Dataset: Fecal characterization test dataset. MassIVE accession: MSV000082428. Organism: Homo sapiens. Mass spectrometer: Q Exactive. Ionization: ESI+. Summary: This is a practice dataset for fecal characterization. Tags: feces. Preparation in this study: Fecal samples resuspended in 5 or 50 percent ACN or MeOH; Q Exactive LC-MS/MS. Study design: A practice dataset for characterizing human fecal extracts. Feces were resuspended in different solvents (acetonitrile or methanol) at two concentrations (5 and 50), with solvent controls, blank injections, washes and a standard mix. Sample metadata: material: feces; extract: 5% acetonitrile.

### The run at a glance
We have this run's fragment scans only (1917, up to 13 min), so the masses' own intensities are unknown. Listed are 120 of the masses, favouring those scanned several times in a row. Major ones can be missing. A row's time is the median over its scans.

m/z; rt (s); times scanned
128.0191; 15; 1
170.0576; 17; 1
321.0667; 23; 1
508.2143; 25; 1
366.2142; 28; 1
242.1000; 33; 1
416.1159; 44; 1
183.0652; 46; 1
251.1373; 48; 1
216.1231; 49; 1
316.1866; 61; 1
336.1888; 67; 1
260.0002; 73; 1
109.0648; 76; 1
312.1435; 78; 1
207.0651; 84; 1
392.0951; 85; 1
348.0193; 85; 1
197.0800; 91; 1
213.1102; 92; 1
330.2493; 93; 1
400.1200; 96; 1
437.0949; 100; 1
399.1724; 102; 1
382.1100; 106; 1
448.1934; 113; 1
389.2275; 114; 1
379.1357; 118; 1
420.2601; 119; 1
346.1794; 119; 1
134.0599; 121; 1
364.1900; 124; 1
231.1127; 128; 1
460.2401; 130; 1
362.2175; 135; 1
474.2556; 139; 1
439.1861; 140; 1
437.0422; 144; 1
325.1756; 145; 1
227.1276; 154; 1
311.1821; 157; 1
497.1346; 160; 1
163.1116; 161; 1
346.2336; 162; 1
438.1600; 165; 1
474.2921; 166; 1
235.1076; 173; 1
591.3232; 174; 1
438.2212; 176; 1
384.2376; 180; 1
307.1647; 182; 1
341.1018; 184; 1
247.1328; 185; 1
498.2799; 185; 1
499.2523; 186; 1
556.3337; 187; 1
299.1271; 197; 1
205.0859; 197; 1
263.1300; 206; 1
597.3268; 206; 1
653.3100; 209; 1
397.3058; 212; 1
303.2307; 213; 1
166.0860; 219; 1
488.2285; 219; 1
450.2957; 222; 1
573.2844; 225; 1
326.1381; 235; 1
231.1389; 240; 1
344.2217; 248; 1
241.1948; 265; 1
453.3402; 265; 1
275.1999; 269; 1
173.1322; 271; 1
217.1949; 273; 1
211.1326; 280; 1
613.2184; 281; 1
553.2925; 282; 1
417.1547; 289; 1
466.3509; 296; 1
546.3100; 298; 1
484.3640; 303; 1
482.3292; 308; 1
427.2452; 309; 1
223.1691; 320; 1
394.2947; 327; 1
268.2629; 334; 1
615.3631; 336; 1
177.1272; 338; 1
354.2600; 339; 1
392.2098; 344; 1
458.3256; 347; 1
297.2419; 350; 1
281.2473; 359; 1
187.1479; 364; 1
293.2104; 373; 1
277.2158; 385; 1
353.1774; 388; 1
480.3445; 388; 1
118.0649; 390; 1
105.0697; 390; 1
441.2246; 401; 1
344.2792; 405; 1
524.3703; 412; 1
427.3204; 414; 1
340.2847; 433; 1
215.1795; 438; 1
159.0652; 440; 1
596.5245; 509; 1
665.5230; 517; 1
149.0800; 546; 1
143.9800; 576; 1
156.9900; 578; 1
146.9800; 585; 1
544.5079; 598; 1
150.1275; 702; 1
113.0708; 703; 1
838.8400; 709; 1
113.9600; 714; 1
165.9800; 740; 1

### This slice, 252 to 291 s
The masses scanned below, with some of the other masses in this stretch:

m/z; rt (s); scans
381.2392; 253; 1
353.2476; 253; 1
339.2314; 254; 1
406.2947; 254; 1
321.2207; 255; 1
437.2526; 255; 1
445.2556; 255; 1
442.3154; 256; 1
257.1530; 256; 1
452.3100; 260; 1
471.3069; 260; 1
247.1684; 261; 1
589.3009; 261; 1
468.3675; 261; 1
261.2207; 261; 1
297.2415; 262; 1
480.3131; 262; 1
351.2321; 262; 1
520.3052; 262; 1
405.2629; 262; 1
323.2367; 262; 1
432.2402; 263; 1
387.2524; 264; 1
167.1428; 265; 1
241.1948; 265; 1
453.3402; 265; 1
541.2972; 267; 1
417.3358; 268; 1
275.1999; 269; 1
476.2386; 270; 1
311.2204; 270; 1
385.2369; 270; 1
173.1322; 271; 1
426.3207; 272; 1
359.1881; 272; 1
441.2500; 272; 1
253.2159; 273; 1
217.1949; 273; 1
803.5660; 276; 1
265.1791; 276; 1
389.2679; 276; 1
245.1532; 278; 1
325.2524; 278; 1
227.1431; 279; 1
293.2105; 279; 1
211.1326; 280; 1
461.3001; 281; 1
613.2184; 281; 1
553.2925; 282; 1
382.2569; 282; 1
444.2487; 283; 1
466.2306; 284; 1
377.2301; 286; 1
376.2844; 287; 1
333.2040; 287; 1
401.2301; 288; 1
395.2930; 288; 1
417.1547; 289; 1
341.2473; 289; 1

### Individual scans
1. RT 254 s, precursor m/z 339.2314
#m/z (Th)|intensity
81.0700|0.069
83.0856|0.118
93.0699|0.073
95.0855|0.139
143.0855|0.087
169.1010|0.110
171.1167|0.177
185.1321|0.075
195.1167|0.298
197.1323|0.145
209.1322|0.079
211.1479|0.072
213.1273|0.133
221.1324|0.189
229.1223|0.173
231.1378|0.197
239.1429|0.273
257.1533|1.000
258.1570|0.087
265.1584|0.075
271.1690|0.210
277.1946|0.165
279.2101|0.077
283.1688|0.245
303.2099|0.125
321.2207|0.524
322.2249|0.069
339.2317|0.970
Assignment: Tentative composition C23H31O2+.
Annotated peaks: 81.0700 = C6H9+; 83.0856 = C6H11+; 93.0699 = C7H9+; 95.0855 = C7H11+; 143.0855 = C11H11+; 169.1010 = C13H13+; 171.1167 = C13H15+; 185.1321 = C14H17+; 195.1167 = C15H15+; 197.1323 = C15H17+; 209.1322 = C16H17+; 211.1479 = C16H19+; 213.1273 = C15H17O+; 221.1324 = C17H17+; 229.1223 = C15H17O2+; 231.1378 = C15H19O2+; 239.1429 = C17H19O+; 257.1533 = C17H21O2+ loss of C6H10; 265.1584 = C19H21O+ loss of C4H10O; 271.1690 = C18H23O2+ loss of C5H8; 277.1946 = C21H25+ loss of C2H6O2; 279.2101 = C21H27+ loss of C2H4O2; 283.1688 = C19H23O2+ loss of C4H8; 303.2099 = C23H27+ loss of 2 H2O; 321.2207 = C23H29O+ loss of H2O; 339.2317 = C23H31O2+ (precursor)

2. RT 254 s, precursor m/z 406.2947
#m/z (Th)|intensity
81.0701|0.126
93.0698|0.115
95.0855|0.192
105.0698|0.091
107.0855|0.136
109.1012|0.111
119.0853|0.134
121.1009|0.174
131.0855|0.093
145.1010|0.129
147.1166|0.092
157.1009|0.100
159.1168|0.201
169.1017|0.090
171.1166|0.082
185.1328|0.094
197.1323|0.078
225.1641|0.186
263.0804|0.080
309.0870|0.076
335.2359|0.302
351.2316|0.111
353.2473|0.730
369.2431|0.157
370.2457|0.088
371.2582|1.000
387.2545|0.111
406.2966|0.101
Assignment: Composition C24H40NO4+; not identified further. Class: Steroids and steroid derivatives.
Annotated peaks: 81.0701 = C6H9+; 93.0698 = C7H9+; 95.0855 = C7H11+; 105.0698 = C8H9+; 107.0855 = C8H11+; 109.1012 = C8H13+; 119.0853 = C9H11+; 121.1009 = C9H13+; 131.0855 = C10H11+; 145.1010 = C11H13+; 147.1166 = C11H15+; 157.1009 = C12H13+; 159.1168 = C12H15+; 169.1017 = C13H13+; 171.1166 = C13H15+; 185.1328 = C14H17+; 197.1323 = C15H17+; 335.2359 = C24H31O+; 353.2473 = C24H33O2+ loss of 2 H2O + NH3; 371.2582 = C24H35O3+ loss of H2O + NH3; 406.2966 = C24H40NO4+ (precursor)

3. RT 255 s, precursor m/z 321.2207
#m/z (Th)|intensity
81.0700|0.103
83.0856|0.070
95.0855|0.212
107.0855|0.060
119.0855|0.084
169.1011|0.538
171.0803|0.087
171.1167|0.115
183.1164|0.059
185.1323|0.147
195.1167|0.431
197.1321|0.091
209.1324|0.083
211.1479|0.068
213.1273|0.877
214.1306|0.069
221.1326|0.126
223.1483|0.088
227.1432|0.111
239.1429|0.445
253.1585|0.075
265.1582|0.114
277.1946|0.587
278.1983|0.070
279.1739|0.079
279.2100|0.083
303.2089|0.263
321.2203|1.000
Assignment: Tentative composition C23H29O+.
Annotated peaks: 81.0700 = C6H9+; 83.0856 = C6H11+; 95.0855 = C7H11+; 107.0855 = C8H11+; 119.0855 = C9H11+; 169.1011 = C13H13+; 171.0803 = C12H11O+; 171.1167 = C13H15+; 183.1164 = C14H15+; 185.1323 = C14H17+; 195.1167 = C15H15+; 197.1321 = C15H17+; 209.1324 = C16H17+; 211.1479 = C16H19+; 213.1273 = C15H17O+; 221.1326 = C17H17+; 223.1483 = C17H19+ loss of C6H10O; 227.1432 = C16H19O+ loss of C7H10; 239.1429 = C17H19O+ loss of C6H10; 253.1585 = C18H21O+ loss of C5H8; 265.1582 = C19H21O+ loss of C4H8; 277.1946 = C21H25+ loss of C2H4O; 279.1739 = C20H23O+ loss of C3H6; 279.2100 = C21H27+ loss of C2H2O; 321.2203 = C23H29O+ (precursor)

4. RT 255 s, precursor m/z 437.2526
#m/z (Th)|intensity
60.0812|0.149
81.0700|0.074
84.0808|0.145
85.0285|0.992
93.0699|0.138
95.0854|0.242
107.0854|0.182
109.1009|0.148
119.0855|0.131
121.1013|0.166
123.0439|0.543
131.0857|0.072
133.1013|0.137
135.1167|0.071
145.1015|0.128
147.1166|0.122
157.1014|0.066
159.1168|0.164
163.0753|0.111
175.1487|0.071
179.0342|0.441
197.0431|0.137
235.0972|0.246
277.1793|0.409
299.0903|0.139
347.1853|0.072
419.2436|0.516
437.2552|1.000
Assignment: Formula only (level 4): ion C24H37O7+; adduct uncertain.
Annotated peaks: 81.0700 = C6H9+; 85.0285 = C4H5O2+; 93.0699 = C7H9+; 95.0854 = C7H11+; 107.0854 = C8H11+; 109.1009 = C8H13+; 119.0855 = C9H11+; 121.1013 = C9H13+; 123.0439 = C7H7O2+; 131.0857 = C10H11+; 133.1013 = C10H13+; 135.1167 = C10H15+; 145.1015 = C11H13+; 147.1166 = C11H15+; 157.1014 = C12H13+; 159.1168 = C12H15+; 163.0753 = C10H11O2+; 175.1487 = C13H19+; 179.0342 = C9H7O4+; 235.0972 = C13H15O4+; 277.1793 = C17H25O3+; 347.1853 = C20H27O5+ loss of C4H10O2; 419.2436 = C24H35O6+ loss of H2O; 437.2552 = C24H37O7+ (precursor)

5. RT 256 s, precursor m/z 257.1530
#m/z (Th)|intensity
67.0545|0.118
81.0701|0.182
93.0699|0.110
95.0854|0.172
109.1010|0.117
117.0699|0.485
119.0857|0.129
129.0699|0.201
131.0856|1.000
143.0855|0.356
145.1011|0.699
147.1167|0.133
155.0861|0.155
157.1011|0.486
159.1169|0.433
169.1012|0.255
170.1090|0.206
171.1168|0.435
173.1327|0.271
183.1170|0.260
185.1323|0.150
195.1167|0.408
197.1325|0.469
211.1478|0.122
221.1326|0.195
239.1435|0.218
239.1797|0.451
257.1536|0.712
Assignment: Composition C17H21O2+; not identified further.
Annotated peaks: 67.0545 = C5H7+; 81.0701 = C6H9+; 93.0699 = C7H9+; 95.0854 = C7H11+; 109.1010 = C8H13+; 117.0699 = C9H9+; 119.0857 = C9H11+; 129.0699 = C10H9+; 131.0856 = C10H11+; 143.0855 = C11H11+; 145.1011 = C11H13+; 147.1167 = C11H15+; 155.0861 = C12H11+; 157.1011 = C12H13+; 159.1169 = C12H15+ loss of C5H6O2; 169.1012 = C13H13+ loss of C4H8O2; 170.1090 = C13H14+•; 171.1168 = C13H15+ loss of C4H6O2; 173.1327 = C13H17+ loss of C4H4O2; 183.1170 = C14H15+ loss of C3H6O2; 185.1323 = C14H17+ loss of C3H4O2; 195.1167 = C15H15+ loss of C2H6O2; 197.1325 = C15H17+ loss of C2H4O2; 211.1478 = C16H19+ loss of CH2O2; 221.1326 = C17H17+ loss of 2 H2O; 239.1435 = C17H19O+ loss of H2O; 257.1536 = C17H21O2+ (precursor)

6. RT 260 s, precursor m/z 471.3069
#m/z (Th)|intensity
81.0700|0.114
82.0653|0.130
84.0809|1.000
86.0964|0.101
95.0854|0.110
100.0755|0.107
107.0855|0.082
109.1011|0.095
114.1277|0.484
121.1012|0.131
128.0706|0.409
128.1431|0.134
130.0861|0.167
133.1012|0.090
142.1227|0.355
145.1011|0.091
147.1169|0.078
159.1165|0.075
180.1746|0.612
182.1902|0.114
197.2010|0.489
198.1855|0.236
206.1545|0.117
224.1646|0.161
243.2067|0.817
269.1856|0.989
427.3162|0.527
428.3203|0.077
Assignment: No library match. Formula candidates: C24H43N2O7+ 0.22. Neutral losses: CO2 to 427.3162. By mass alone: 159.1165 C12H15+, 147.1169 C11H15+, 145.1011 C11H13+, 142.1227 C8H16NO+, 133.1012 C10H13+, 130.0861 C6H12NO2+, 128.1431 C8H18N+, 128.0706 C6H10NO2+, 121.1012 C9H13+, 114.1277 C7H16N+, 109.1011 C8H13+, 107.0855 C8H11+, 100.0755 C5H10NO+, 95.0854 C7H11+, 86.0964 C5H12N+, 84.0809 C5H10N+, 82.0653 C5H8N+, 81.0700 C6H9+. Commonly read as 84.0809 (lysine or pipecolate immonium), though other structures fit.

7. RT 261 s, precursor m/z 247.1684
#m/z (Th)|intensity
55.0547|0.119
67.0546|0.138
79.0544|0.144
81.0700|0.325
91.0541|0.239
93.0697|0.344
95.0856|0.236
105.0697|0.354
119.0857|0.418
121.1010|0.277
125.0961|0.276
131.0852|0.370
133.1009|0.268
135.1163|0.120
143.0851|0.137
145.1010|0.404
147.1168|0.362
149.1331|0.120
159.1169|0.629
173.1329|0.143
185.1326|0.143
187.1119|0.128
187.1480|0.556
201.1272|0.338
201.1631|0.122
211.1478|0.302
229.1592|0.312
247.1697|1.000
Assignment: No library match. Formula: undetermined. Neutral losses: H2O to 229.1592, 2 H2O to 211.1478, C2H6O to 201.1272, C2H4O2 to 187.1480. By mass alone: 173.1329 C13H17+, 159.1169 C12H15+, 149.1331 C11H17+, 147.1168 C11H15+, 145.1010 C11H13+, 143.0851 C11H11+, 135.1163 C10H15+, 133.1009 C10H13+, 131.0852 C10H11+, 125.0961 C8H13O+, 121.1010 C9H13+, 119.0857 C9H11+, 105.0697 C8H9+, 95.0856 C7H11+, 93.0697 C7H9+, 91.0541 C7H7+, 81.0700 C6H9+, 79.0544 C6H7+, 67.0546 C5H7+, 55.0547 C4H7+. Commonly read as 91.0541 (benzyl or tropylium), though other structures fit.

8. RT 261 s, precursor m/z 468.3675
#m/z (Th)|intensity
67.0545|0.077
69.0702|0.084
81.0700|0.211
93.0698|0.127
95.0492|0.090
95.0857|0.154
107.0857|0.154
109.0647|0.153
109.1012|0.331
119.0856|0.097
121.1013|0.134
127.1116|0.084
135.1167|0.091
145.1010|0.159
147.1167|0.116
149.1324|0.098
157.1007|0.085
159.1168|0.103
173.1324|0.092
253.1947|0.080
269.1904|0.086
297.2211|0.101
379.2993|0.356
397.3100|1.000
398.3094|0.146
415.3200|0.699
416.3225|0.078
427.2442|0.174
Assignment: Composition C27H50NO5+; not identified further. Class: Steroids and steroid derivatives.
Annotated peaks: 67.0545 = C5H7+; 69.0702 = C5H9+; 81.0700 = C6H9+; 93.0698 = C7H9+; 95.0492 = C6H7O+; 95.0857 = C7H11+; 107.0857 = C8H11+; 109.0647 = C7H9O+; 109.1012 = C8H13+; 119.0856 = C9H11+; 121.1013 = C9H13+; 127.1116 = C8H15O+; 135.1167 = C10H15+; 145.1010 = C11H13+; 147.1167 = C11H15+; 149.1324 = C11H17+; 157.1007 = C12H13+; 159.1168 = C12H15+; 173.1324 = C13H17+; 253.1947 = C19H25+; 379.2993 = C27H39O+; 397.3100 = C27H41O2+; 415.3200 = C27H43O3+ loss of 2 H2O + NH3

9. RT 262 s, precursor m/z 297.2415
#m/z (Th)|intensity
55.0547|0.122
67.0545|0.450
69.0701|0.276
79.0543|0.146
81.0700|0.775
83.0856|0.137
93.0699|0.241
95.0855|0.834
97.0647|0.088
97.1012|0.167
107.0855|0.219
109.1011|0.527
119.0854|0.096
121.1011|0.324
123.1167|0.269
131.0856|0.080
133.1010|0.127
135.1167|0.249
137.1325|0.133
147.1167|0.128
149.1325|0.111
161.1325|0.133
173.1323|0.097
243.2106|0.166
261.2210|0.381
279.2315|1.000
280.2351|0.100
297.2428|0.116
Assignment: A weak lead: FA 18:1;O2, C18H34O4, [M+H-H2O]+.
Annotated peaks: 55.0547 = C4H7+; 67.0545 = C5H7+; 69.0701 = C5H9+; 79.0543 = C6H7+; 81.0700 = C6H9+; 83.0856 = C6H11+; 93.0699 = C7H9+; 95.0855 = C7H11+; 97.0647 = C6H9O+; 97.1012 = C7H13+; 107.0855 = C8H11+; 109.1011 = C8H13+; 119.0854 = C9H11+; 121.1011 = C9H13+; 123.1167 = C9H15+; 131.0856 = C10H11+; 133.1010 = C10H13+; 135.1167 = C10H15+; 137.1325 = C10H17+; 147.1167 = C11H15+; 149.1325 = C11H17+; 161.1325 = C12H17+; 243.2106 = C18H27+ loss of 3 H2O; 261.2210 = C18H29O+ loss of 2 H2O; 279.2315 = C18H31O2+ loss of H2O; 297.2428 = C18H33O3+ (precursor)

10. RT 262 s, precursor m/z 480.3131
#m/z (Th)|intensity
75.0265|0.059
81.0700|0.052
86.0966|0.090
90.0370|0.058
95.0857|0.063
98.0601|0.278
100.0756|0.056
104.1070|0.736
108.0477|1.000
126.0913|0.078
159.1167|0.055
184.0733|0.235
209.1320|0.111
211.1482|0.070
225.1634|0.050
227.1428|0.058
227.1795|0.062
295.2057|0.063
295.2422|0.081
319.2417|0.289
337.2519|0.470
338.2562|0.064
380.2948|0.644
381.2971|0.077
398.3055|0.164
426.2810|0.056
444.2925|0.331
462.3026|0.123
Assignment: Tentative composition C27H46NO4S+. This ion alone may not settle the call.
Annotated peaks: 75.0265 = C3H7S+; 81.0700 = C6H9+; 86.0966 = C5H12N+; 90.0370 = C3H8NS+; 95.0857 = C7H11+; 98.0601 = C5H8NO+; 100.0756 = C5H10NO+; 104.1070 = C5H14NO+; 108.0477 = C3H10NOS+; 126.0913 = C7H12NO+; 159.1167 = C12H15+; 209.1320 = C16H17+; 211.1482 = C16H19+; 225.1634 = C17H21+; 227.1428 = C16H19O+; 227.1795 = C17H23+; 295.2422 = C22H31+; 319.2417 = C24H31+; 337.2519 = C24H33O+; 380.2948 = C26H38NO+; 398.3055 = C26H40NO2+; 426.2810 = C27H40NOS+ loss of 3 H2O; 444.2925 = C27H42NO2S+ loss of 2 H2O; 462.3026 = C27H44NO3S+ loss of H2O

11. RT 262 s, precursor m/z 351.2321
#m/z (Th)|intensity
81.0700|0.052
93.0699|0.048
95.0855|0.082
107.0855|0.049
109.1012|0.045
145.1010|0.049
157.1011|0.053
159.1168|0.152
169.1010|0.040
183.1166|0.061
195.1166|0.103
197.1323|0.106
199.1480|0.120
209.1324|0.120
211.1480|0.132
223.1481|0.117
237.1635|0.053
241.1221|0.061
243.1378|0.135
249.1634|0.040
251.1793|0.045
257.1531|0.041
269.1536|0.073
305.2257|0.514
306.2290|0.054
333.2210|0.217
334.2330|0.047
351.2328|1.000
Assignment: Composition C24H31O2+; not identified further. Class: Steroids and steroid derivatives. May be an in-source fragment.
Annotated peaks: 81.0700 = C6H9+; 93.0699 = C7H9+; 95.0855 = C7H11+; 107.0855 = C8H11+; 109.1012 = C8H13+; 145.1010 = C11H13+; 157.1011 = C12H13+; 159.1168 = C12H15+; 169.1010 = C13H13+; 183.1166 = C14H15+; 195.1166 = C15H15+; 197.1323 = C15H17+; 199.1480 = C15H19+; 209.1324 = C16H17+; 211.1480 = C16H19+; 223.1481 = C17H19+; 237.1635 = C18H21+; 241.1221 = C16H17O2+; 243.1378 = C16H19O2+; 249.1634 = C19H21+; 251.1793 = C19H23+; 257.1531 = C17H21O2+ loss of C7H10; 269.1536 = C18H21O2+ loss of C6H10; 305.2257 = C23H29+ loss of CH2O2; 333.2210 = C24H29O+ loss of H2O; 351.2328 = C24H31O2+ (precursor)

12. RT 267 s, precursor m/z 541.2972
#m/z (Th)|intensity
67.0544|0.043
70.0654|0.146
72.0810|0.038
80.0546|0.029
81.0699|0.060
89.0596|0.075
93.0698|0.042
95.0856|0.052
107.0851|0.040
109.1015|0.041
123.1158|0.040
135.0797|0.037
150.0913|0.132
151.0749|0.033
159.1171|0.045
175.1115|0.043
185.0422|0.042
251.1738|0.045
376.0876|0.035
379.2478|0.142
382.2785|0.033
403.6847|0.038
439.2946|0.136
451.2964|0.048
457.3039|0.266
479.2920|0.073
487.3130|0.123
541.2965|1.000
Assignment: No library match. Formula: undetermined. By mass alone: 159.1171 C12H15+, 150.0913 C9H12NO+, 109.1015 C8H13+, 107.0851 C8H11+, 95.0856 C7H11+, 93.0698 C7H9+, 89.0596 C4H9O2+, 81.0699 C6H9+, 72.0810 C4H10N+, 70.0654 C4H8N+, 67.0544 C5H7+. Commonly read as 89.0596 (polyethylene glycol unit), 70.0654 (proline immonium), though other structures fit.

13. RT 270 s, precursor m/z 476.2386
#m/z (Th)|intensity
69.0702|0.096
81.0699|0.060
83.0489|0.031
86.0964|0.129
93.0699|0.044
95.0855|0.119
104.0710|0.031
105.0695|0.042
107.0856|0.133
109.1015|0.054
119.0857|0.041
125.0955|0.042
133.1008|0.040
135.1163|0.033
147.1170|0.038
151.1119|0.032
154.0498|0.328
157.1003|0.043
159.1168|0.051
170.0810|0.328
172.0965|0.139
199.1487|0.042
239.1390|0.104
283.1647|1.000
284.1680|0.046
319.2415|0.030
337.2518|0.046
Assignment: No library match. Formula candidates: C24H34N3O7+ 0.43. By mass alone: 170.0810 C8H12NO3+, 159.1168 C12H15+, 154.0498 C7H8NO3+, 109.1015 C8H13+, 107.0856 C8H11+, 95.0855 C7H11+, 86.0964 C5H12N+, 81.0699 C6H9+, 69.0702 C5H9+.

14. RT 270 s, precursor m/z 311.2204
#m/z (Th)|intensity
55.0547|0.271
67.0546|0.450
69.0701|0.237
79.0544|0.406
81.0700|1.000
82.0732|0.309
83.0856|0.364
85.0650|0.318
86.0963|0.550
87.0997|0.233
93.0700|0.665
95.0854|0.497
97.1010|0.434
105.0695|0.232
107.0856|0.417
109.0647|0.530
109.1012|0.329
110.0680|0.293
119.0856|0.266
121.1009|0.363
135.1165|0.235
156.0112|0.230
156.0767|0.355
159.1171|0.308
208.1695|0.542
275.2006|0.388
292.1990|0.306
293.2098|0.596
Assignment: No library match. Formula: undetermined. Neutral losses: H2O to 293.2098, 2 H2O to 275.2006. By mass alone: 156.0767 C6H10N3O2+, 135.1165 C10H15+, 121.1009 C9H13+, 119.0856 C9H11+, 109.1012 C8H13+, 109.0647 C7H9O+, 107.0856 C8H11+, 105.0695 C8H9+, 97.1010 C7H13+, 95.0854 C7H11+, 93.0700 C7H9+, 86.0963 C5H12N+, 85.0650 C5H9O+, 83.0856 C6H11+, 81.0700 C6H9+, 79.0544 C6H7+, 69.0701 C5H9+, 67.0546 C5H7+, 55.0547 C4H7+. Commonly read as 86.0963 (leucine or isoleucine immonium), though other structures fit.

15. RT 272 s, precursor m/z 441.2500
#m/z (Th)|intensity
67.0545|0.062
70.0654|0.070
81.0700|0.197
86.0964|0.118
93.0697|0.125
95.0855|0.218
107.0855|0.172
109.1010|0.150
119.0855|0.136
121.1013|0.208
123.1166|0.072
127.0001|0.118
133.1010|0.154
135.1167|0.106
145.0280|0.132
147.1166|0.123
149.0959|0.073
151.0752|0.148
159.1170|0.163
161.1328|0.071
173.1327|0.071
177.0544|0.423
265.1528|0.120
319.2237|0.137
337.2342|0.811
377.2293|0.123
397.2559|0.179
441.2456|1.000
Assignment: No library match. Formula: undetermined. By mass alone: 173.1327 C13H17+, 161.1328 C12H17+, 159.1170 C12H15+, 149.0959 C10H13O+, 147.1166 C11H15+, 135.1167 C10H15+, 133.1010 C10H13+, 123.1166 C9H15+, 121.1013 C9H13+, 119.0855 C9H11+, 109.1010 C8H13+, 107.0855 C8H11+, 95.0855 C7H11+, 93.0697 C7H9+, 86.0964 C5H12N+, 81.0700 C6H9+, 70.0654 C4H8N+, 67.0545 C5H7+.

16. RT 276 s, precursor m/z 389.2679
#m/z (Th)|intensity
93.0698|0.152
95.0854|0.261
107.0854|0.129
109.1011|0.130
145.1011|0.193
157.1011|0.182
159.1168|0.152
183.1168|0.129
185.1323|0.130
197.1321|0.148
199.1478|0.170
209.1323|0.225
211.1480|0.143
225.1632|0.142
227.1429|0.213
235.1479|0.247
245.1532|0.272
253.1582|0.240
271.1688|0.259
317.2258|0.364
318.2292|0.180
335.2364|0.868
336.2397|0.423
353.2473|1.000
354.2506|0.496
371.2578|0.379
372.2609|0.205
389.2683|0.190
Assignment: [M+H-H2O]+ of C24H38O5; best candidate, uncertain: 7-Ketodeoxycholic acid, CC(CCC(=O)O)C1CCC2C3C(=O)CC4CC(O)CCC4(C)C3CC(O)C12C. Class: Steroids and steroid derivatives.
Candidates, with the chance of each: 7-Ketodeoxycholic acid, CC(CCC(=O)O)C1CCC2C3C(=O)CC4CC(O)CCC4(C)C3CC(O)C12C as [M+H-H2O]+: 69%; CC(CCC(=O)O)C1CCC2C3=CCC4CC(O)CCC4(C)C3=CC(O)C21C as [M+H]+: 4%; not listed: 27%
Annotated peaks: 93.0698 = C7H9+; 95.0854 = C7H11+; 107.0854 = C8H11+; 109.1011 = C8H13+; 145.1011 = C11H13+; 157.1011 = C12H13+; 159.1168 = C12H15+; 183.1168 = C14H15+; 185.1323 = C14H17+; 197.1321 = C15H17+; 199.1478 = C15H19+; 209.1323 = C16H17+; 211.1480 = C16H19+; 225.1632 = C17H21+; 227.1429 = C16H19O+; 245.1532 = C16H21O2+; 271.1688 = C18H23O2+; 317.2258 = C24H29+; 335.2364 = C24H31O+ loss of 3 H2O; 353.2473 = C24H33O2+ loss of 2 H2O; 371.2578 = C24H35O3+ loss of H2O; 389.2683 = C24H37O4+ (precursor)

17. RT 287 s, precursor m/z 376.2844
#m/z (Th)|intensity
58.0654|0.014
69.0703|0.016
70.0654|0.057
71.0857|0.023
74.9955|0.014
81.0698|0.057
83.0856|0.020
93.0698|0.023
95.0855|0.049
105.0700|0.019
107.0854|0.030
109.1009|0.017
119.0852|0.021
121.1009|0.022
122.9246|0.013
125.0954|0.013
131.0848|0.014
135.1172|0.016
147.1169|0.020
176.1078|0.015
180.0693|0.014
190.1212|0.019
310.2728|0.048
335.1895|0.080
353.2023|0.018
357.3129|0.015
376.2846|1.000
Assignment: Tentative composition C23H38NO3+.
Annotated peaks: 58.0654 = C3H8N+; 69.0703 = C5H9+; 70.0654 = C4H8N+; 71.0857 = C5H11+; 81.0698 = C6H9+; 83.0856 = C6H11+; 93.0698 = C7H9+; 95.0855 = C7H11+; 105.0700 = C8H9+; 107.0854 = C8H11+; 109.1009 = C8H13+; 119.0852 = C9H11+; 121.1009 = C9H13+; 125.0954 = C8H13O+; 131.0848 = C10H11+; 135.1172 = C10H15+; 147.1169 = C11H15+; 176.1078 = C11H14NO+; 310.2728 = C19H36NO2+ loss of C4H2O; 376.2846 = C23H38NO3+ (precursor)

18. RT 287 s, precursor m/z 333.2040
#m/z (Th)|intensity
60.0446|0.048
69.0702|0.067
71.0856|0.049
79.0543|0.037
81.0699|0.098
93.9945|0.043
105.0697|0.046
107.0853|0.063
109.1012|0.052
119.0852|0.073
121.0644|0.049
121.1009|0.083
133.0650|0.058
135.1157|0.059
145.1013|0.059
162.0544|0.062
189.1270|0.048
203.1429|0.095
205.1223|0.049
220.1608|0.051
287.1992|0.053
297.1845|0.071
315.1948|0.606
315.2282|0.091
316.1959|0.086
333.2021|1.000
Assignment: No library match. Formula: undetermined. Neutral losses: H2O to 315.1948. By mass alone: 121.1009 C9H13+, 119.0852 C9H11+, 109.1012 C8H13+, 107.0853 C8H11+, 105.0697 C8H9+, 81.0699 C6H9+, 79.0543 C6H7+, 71.0856 C5H11+, 69.0702 C5H9+, 60.0446 C2H6NO+.

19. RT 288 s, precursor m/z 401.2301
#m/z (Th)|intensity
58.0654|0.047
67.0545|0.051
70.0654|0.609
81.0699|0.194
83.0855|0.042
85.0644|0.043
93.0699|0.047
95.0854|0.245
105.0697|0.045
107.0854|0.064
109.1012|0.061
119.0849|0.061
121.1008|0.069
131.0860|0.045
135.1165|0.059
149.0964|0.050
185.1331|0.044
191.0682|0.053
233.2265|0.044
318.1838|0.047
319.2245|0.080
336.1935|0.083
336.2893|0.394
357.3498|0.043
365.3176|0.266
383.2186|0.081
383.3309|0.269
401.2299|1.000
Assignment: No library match. Formula: undetermined. By mass alone: 149.0964 C10H13O+, 135.1165 C10H15+, 131.0860 C10H11+, 121.1008 C9H13+, 119.0849 C9H11+, 109.1012 C8H13+, 107.0854 C8H11+, 105.0697 C8H9+, 95.0854 C7H11+, 93.0699 C7H9+, 83.0855 C6H11+, 81.0699 C6H9+, 70.0654 C4H8N+, 67.0545 C5H7+, 58.0654 C3H8N+. Commonly read as 70.0654 (proline immonium), though other structures fit.

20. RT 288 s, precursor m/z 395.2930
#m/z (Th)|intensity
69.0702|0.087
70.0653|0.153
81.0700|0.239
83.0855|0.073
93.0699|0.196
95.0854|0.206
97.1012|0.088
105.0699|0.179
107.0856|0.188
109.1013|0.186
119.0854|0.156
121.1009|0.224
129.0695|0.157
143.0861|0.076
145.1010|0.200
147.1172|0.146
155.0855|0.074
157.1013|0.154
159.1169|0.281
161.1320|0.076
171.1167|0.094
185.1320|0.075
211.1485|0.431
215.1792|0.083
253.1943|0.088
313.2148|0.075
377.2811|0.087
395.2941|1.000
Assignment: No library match. Formula: undetermined. By mass alone: 171.1167 C13H15+, 161.1320 C12H17+, 159.1169 C12H15+, 157.1013 C12H13+, 155.0855 C12H11+, 147.1172 C11H15+, 145.1010 C11H13+, 143.0861 C11H11+, 129.0695 C10H9+, 121.1009 C9H13+, 119.0854 C9H11+, 109.1013 C8H13+, 107.0856 C8H11+, 105.0699 C8H9+, 97.1012 C7H13+, 95.0854 C7H11+, 93.0699 C7H9+, 83.0855 C6H11+, 81.0700 C6H9+, 70.0653 C4H8N+, 69.0702 C5H9+. Commonly read as 70.0653 (proline immonium), though other structures fit.

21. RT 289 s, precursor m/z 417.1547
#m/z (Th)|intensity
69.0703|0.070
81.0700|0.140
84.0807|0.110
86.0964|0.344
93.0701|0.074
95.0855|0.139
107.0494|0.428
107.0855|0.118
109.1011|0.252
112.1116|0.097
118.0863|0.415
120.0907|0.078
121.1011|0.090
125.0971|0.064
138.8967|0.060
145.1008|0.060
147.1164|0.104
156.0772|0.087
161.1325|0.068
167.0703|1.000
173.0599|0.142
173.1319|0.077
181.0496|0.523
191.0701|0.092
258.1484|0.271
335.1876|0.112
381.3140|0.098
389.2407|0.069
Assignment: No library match. Formula candidates: C23H21N4O4+ 0.27. By mass alone: 173.1319 C13H17+, 161.1325 C12H17+, 147.1164 C11H15+, 145.1008 C11H13+, 121.1011 C9H13+, 118.0863 C5H12NO2+, 112.1116 C7H14N+, 109.1011 C8H13+, 107.0855 C8H11+, 107.0494 C7H7O+, 95.0855 C7H11+, 93.0701 C7H9+, 86.0964 C5H12N+, 84.0807 C5H10N+, 81.0700 C6H9+, 69.0703 C5H9+. Commonly read as 86.0964 (leucine or isoleucine immonium), though other structures fit.

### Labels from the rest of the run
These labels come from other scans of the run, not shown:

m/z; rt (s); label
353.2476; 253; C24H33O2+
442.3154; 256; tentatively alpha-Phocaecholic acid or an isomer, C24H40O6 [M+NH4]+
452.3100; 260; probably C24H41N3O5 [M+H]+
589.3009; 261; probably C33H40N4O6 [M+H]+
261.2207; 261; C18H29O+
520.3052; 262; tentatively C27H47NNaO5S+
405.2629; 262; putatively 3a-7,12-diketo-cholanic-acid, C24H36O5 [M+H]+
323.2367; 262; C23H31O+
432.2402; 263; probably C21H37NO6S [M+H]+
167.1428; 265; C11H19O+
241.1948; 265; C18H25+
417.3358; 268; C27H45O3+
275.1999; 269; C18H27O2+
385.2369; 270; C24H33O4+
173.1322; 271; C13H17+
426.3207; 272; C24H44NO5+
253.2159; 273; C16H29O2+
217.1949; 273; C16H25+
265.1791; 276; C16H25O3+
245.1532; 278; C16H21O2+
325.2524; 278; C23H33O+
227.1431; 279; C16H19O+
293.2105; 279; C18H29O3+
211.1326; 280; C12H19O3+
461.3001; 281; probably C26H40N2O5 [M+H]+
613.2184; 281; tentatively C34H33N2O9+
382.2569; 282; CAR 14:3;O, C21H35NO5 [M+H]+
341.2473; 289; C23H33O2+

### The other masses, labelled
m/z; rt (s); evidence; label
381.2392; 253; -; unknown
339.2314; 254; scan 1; tentatively C23H31O2+
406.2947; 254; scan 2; C24H40NO4+
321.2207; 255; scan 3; tentatively C23H29O+
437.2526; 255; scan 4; C24H37O7+
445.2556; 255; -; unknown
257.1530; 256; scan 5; C17H21O2+
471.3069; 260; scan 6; unknown
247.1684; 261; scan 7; unknown
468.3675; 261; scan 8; C27H50NO5+
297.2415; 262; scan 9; tentatively FA 18:1;O2, C18H34O4 [M+H-H2O]+
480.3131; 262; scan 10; tentatively C27H46NO4S+
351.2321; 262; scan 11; C24H31O2+
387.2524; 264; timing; probably [M+H-H2O]+ of the molecule that gives 405.2629 (putatively 3a-7,12-diketo-cholanic-acid)
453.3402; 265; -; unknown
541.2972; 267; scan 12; unknown
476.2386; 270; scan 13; unknown
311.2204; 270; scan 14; unknown
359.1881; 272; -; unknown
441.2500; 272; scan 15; unknown
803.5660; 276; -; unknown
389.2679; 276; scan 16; tentatively 7-Ketodeoxycholic acid, C24H38O5 [M+H-H2O]+
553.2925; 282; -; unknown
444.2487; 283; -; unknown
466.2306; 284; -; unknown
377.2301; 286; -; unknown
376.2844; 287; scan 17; tentatively C23H38NO3+
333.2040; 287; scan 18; unknown
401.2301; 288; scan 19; unknown
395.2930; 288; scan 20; unknown
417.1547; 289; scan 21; unknown

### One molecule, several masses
- At 262 s, 2 masses probably come from one molecule, putatively 3a-7,12-diketo-cholanic-acid (C24H36O5): 405.2629 [M+H]+ and 387.2524 [M+H-H2O]+.